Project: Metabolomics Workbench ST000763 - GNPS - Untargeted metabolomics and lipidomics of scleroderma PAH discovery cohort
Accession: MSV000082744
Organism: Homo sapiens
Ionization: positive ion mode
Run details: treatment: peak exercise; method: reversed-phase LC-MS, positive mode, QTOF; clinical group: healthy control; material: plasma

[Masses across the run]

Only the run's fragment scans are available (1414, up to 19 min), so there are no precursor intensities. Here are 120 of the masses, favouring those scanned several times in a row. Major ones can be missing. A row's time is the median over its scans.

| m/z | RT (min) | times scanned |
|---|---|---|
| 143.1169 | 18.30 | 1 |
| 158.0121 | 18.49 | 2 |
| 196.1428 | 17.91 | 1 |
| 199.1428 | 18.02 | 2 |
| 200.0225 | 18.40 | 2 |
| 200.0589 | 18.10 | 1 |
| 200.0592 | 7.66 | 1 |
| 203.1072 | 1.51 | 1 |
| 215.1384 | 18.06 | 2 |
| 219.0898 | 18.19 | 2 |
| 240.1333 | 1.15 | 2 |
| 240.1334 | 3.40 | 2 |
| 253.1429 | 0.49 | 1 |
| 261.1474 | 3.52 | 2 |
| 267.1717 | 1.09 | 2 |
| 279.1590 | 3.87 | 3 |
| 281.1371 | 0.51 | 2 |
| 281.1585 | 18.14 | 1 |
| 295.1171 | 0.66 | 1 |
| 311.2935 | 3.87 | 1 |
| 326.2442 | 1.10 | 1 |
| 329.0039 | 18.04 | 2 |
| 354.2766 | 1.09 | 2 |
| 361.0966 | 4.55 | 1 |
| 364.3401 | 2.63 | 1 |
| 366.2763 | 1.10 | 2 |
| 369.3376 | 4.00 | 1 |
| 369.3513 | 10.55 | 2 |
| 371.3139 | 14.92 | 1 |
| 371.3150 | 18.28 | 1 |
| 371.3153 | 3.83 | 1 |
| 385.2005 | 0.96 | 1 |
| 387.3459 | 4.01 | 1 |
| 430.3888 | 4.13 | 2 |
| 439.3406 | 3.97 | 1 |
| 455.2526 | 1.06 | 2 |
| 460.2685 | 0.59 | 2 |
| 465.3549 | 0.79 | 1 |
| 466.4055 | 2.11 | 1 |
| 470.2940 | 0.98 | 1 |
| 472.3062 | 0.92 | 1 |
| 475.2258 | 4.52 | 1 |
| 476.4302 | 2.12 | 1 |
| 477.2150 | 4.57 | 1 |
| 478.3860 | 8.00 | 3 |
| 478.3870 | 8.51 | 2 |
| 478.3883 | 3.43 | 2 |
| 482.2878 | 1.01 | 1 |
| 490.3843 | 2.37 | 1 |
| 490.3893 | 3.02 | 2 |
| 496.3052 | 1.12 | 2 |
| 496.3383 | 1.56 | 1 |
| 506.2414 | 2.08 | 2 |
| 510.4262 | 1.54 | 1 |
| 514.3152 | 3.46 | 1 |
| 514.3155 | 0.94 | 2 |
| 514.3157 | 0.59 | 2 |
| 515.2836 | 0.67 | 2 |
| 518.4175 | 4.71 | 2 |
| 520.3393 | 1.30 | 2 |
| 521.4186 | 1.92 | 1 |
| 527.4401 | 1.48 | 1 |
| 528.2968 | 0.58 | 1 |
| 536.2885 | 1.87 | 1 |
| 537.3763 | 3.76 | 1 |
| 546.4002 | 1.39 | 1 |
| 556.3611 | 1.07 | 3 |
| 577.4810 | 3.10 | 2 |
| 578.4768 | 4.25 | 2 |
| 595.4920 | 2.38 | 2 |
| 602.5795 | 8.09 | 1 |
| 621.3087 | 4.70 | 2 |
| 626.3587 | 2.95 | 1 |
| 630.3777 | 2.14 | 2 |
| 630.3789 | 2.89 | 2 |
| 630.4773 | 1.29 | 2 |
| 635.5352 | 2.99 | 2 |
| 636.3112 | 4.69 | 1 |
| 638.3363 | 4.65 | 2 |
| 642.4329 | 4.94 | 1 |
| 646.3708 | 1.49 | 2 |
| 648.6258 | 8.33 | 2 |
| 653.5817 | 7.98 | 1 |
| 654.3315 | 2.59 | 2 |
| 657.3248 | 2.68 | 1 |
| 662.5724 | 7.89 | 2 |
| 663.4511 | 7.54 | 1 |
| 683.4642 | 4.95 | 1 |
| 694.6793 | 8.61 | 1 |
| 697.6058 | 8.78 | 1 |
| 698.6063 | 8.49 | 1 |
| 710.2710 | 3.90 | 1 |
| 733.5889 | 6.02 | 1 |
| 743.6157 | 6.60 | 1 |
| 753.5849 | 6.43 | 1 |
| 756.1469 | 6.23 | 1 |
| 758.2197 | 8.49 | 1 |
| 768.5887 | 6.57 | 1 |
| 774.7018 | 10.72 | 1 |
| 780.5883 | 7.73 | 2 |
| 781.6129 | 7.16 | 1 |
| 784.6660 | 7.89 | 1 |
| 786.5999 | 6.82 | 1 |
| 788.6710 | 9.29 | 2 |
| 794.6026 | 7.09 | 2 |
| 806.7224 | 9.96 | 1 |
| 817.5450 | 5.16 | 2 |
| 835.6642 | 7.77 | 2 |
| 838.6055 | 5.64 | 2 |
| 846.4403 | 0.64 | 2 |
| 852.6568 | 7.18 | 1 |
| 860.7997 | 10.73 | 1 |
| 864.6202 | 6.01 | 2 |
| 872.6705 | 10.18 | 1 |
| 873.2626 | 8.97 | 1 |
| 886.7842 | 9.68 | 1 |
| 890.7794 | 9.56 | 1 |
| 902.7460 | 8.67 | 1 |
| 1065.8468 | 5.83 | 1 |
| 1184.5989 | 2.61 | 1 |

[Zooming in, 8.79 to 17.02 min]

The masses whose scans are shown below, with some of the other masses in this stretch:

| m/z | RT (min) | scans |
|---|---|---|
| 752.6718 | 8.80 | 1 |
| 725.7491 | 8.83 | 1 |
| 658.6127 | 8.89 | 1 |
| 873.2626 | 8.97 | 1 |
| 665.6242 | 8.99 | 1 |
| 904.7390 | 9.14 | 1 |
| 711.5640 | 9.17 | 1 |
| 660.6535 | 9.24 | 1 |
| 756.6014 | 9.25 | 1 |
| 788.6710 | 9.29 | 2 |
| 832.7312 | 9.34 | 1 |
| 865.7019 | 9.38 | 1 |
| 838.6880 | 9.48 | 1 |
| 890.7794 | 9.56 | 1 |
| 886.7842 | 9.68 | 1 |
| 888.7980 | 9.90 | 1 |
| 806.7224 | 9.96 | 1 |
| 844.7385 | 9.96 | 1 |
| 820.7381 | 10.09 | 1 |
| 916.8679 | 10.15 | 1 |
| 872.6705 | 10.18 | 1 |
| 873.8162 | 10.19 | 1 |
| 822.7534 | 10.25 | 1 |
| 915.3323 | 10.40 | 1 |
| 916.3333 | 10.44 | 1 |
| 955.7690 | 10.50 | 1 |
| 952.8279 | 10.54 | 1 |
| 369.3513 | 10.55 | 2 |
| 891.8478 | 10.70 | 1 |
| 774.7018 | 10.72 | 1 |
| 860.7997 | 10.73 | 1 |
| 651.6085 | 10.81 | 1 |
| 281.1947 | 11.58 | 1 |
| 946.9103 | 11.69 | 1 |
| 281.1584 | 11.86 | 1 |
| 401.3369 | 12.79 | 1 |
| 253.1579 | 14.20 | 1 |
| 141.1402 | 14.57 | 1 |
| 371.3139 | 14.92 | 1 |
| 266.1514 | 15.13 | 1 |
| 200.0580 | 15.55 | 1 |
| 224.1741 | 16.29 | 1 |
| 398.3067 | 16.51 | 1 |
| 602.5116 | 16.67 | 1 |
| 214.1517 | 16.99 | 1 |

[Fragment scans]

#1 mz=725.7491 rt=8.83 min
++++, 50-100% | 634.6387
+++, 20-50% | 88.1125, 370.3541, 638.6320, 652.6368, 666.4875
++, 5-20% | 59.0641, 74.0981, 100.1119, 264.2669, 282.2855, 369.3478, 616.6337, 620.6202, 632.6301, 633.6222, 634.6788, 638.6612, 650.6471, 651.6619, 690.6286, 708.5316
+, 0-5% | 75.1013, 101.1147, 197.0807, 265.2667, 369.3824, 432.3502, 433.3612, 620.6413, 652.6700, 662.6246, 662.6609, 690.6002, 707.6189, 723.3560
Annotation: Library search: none. Formula: undetermined. By mass alone: 100.1119 C6H14N+, 88.1125 C5H14N+.

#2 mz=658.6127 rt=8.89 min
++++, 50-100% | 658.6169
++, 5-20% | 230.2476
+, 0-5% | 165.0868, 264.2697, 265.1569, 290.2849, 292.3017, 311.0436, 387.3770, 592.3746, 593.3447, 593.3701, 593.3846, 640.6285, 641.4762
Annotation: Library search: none. Ranked ion formulas (unconfirmed): C43H80NO3+, score 0.73. Assuming C43H80NO3+: peaks explained: 292.3017 C20H38N+, 290.2849 C20H36N+, 264.2697 C18H34N+, 230.2476 C14H32NO+.

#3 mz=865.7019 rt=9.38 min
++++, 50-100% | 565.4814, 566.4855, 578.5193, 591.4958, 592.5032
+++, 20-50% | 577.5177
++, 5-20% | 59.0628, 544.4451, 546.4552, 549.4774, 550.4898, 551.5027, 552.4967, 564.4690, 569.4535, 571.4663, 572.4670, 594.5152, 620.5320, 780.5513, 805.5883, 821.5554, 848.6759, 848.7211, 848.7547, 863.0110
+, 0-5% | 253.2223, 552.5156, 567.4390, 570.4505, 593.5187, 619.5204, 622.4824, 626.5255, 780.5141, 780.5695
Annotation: Best ion formula, uncertain: C55H94NO6+. The selected precursor is its M+1 isotope peak.

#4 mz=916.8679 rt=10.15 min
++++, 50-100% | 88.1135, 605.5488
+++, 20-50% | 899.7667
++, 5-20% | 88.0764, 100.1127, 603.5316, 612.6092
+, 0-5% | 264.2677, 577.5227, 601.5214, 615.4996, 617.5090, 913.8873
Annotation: Best ion formula, uncertain: C59H114NO5+.
Peak formulas, by exact mass: 612.6092 C42H78NO+ | 605.5488 C39H73O4+ | 603.5316 C39H71O4+

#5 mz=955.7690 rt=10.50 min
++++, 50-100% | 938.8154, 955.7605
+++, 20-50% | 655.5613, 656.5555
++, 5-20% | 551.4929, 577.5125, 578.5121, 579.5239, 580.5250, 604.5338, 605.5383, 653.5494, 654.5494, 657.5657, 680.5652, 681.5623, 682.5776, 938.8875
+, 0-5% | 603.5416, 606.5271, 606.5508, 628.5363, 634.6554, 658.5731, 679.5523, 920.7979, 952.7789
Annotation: Best ion formula, uncertain: C61H104NaO6+. Another ion of the same compound would help confirm this.

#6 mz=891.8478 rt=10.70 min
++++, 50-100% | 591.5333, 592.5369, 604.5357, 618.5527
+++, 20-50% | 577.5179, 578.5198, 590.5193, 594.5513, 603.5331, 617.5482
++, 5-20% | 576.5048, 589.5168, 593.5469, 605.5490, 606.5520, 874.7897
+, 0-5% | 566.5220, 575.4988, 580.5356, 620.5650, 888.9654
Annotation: Best ion formula, uncertain: C56H111N2O5+. Another ion of the same compound would help confirm this.

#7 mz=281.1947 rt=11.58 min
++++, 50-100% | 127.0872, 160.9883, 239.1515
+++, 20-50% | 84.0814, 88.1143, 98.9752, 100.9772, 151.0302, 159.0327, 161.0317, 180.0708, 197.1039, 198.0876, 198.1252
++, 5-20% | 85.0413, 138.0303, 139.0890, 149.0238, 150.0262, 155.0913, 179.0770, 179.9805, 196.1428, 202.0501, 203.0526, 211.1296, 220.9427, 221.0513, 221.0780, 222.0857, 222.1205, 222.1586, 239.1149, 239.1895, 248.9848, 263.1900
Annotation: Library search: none. Formula: undetermined. Precursor loses C3H9N to 222.1205. By mass alone: 127.0872 C6H11N2O+, 84.0814 C5H10N+. Often a marker: 84.0814 (lysine or pipecolate immonium); isomers are possible.

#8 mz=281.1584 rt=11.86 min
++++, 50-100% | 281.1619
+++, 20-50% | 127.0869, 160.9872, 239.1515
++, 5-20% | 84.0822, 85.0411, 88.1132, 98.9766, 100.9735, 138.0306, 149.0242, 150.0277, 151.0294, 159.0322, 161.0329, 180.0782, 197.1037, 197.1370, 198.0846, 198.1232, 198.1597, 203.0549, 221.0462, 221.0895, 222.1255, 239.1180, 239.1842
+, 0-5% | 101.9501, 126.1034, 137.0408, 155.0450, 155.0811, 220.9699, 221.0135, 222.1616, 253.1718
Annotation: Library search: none. Formula: undetermined. By mass alone: 88.1132 C5H14N+.

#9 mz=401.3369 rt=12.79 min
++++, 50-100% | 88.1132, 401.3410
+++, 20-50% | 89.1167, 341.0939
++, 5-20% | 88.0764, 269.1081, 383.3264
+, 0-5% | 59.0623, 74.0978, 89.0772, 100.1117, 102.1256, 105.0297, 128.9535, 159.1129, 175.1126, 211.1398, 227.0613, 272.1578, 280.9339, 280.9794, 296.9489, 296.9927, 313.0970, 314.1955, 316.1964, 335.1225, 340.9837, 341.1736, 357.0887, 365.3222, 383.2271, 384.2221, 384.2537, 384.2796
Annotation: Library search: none. Formula: undetermined. Precursor loses H2O to 383.3264. By mass alone: 88.1132 C5H14N+, 88.0764 C4H10NO+.

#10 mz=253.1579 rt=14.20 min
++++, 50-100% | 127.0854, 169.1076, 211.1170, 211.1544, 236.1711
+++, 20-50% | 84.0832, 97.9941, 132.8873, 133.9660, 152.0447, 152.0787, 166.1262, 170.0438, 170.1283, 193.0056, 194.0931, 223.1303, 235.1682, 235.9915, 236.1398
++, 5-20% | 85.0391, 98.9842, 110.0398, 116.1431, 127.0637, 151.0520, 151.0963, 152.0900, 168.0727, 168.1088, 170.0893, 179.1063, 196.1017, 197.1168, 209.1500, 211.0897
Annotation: Possibly a dimer of the ion at 127.0854. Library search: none. Formula: undetermined. By mass alone: 116.1431 C7H18N+.

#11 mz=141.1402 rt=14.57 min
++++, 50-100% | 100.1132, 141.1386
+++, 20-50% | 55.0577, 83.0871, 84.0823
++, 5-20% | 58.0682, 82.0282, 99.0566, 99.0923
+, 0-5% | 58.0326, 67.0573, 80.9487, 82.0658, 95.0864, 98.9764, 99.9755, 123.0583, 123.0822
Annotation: Best ion formula, uncertain: C8H17N2+.

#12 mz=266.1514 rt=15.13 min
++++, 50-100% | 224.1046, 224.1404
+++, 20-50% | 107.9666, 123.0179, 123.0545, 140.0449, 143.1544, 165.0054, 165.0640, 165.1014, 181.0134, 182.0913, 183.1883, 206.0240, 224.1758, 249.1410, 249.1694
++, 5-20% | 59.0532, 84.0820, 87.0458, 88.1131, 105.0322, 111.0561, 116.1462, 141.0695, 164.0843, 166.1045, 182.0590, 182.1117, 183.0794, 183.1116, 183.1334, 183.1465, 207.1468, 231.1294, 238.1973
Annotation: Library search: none. Formula: undetermined. Precursor loses C2H2O to 224.1404, C3H6 to 224.1046. By mass alone: 141.0695 C11H9+, 111.0561 C5H7N2O+, 88.1131 C5H14N+.

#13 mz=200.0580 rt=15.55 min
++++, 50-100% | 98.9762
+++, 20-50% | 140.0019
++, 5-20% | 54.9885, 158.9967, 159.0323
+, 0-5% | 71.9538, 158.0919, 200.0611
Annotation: Reads as calcium adduct ion (CaC7H14NO3+).

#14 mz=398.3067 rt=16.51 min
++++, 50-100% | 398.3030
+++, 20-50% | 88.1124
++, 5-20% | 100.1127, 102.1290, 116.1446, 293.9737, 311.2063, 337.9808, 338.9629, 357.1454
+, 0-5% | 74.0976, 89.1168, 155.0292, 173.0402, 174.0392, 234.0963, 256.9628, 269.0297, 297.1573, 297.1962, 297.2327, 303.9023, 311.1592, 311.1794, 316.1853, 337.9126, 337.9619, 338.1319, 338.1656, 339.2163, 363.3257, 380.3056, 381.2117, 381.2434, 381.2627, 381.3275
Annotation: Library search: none. Formula: undetermined. By mass alone: 100.1127 C6H14N+, 88.1124 C5H14N+, 74.0976 C4H12N+.

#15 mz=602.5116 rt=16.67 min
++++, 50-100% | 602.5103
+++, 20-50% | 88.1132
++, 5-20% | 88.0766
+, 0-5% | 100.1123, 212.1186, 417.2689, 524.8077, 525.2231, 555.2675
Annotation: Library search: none. Ranked ion formulas (unconfirmed): C38H68NO4+, score 0.53. By mass alone: 88.1132 C5H14N+, 88.0766 C4H10NO+.

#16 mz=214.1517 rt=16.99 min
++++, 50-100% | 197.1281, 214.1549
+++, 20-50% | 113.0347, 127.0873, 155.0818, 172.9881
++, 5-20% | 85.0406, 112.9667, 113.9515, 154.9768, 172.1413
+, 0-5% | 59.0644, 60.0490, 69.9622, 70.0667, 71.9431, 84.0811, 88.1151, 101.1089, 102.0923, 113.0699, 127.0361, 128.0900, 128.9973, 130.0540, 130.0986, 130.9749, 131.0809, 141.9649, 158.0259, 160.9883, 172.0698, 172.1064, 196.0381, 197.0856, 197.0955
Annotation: C10H20N3O2+; most likely C10H19N3O2 as [M+H]+. No structure assigned.
Peak formulas, by exact mass: 214.1549 C10H20N3O2+ precursor | 197.1281 C10H17N2O2+ | 155.0818 C7H11N2O2+ | 127.0873 C6H11N2O+ | 113.0347 C4H5N2O2+ | 85.0406 C3H5N2O+ | 84.0811 C5H10N+

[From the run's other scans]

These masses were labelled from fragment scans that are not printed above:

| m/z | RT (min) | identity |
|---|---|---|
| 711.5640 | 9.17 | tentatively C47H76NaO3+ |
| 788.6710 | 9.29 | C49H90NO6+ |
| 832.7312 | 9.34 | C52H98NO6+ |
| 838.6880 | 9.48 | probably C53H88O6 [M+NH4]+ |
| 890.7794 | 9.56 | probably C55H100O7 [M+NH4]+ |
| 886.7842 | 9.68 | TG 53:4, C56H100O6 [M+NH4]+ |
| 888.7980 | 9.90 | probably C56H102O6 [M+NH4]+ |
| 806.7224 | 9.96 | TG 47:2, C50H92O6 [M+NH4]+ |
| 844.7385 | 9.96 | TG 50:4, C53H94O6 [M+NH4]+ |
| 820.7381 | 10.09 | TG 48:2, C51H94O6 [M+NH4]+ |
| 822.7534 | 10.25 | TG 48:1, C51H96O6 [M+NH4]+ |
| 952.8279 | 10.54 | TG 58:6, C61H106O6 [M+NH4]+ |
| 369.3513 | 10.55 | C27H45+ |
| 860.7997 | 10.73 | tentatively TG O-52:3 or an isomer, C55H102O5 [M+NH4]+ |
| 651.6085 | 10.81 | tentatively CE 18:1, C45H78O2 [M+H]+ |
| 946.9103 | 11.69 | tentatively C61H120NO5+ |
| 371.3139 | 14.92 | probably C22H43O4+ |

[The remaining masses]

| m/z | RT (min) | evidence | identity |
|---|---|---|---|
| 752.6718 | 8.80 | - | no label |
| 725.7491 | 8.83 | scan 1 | no label |
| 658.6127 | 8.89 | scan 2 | no label |
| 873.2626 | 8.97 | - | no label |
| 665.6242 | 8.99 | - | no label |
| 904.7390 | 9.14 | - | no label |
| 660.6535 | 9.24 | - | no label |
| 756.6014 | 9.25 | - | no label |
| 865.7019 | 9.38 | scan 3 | perhaps an isotope peak of C55H94NO6+ |
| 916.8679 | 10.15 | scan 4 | tentatively C59H114NO5+ |
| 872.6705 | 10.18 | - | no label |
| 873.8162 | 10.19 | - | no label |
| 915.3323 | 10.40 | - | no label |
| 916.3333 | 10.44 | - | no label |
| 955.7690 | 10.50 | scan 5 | tentatively C61H104NaO6+ |
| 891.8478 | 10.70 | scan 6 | tentatively C56H111N2O5+ |
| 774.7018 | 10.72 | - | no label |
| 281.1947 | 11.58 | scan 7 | no label |
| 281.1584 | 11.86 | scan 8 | no label |
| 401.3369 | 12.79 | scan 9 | no label |
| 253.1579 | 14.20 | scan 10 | no label |
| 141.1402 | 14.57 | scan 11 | tentatively C8H17N2+ |
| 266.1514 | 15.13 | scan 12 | no label |
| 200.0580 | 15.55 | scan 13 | probably a calcium adduct ion |
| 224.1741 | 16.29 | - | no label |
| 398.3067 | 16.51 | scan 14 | no label |
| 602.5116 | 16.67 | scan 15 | no label |
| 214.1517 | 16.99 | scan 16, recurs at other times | probably C10H19N3O2 [M+H]+ (perhaps background, or a peak's tail) |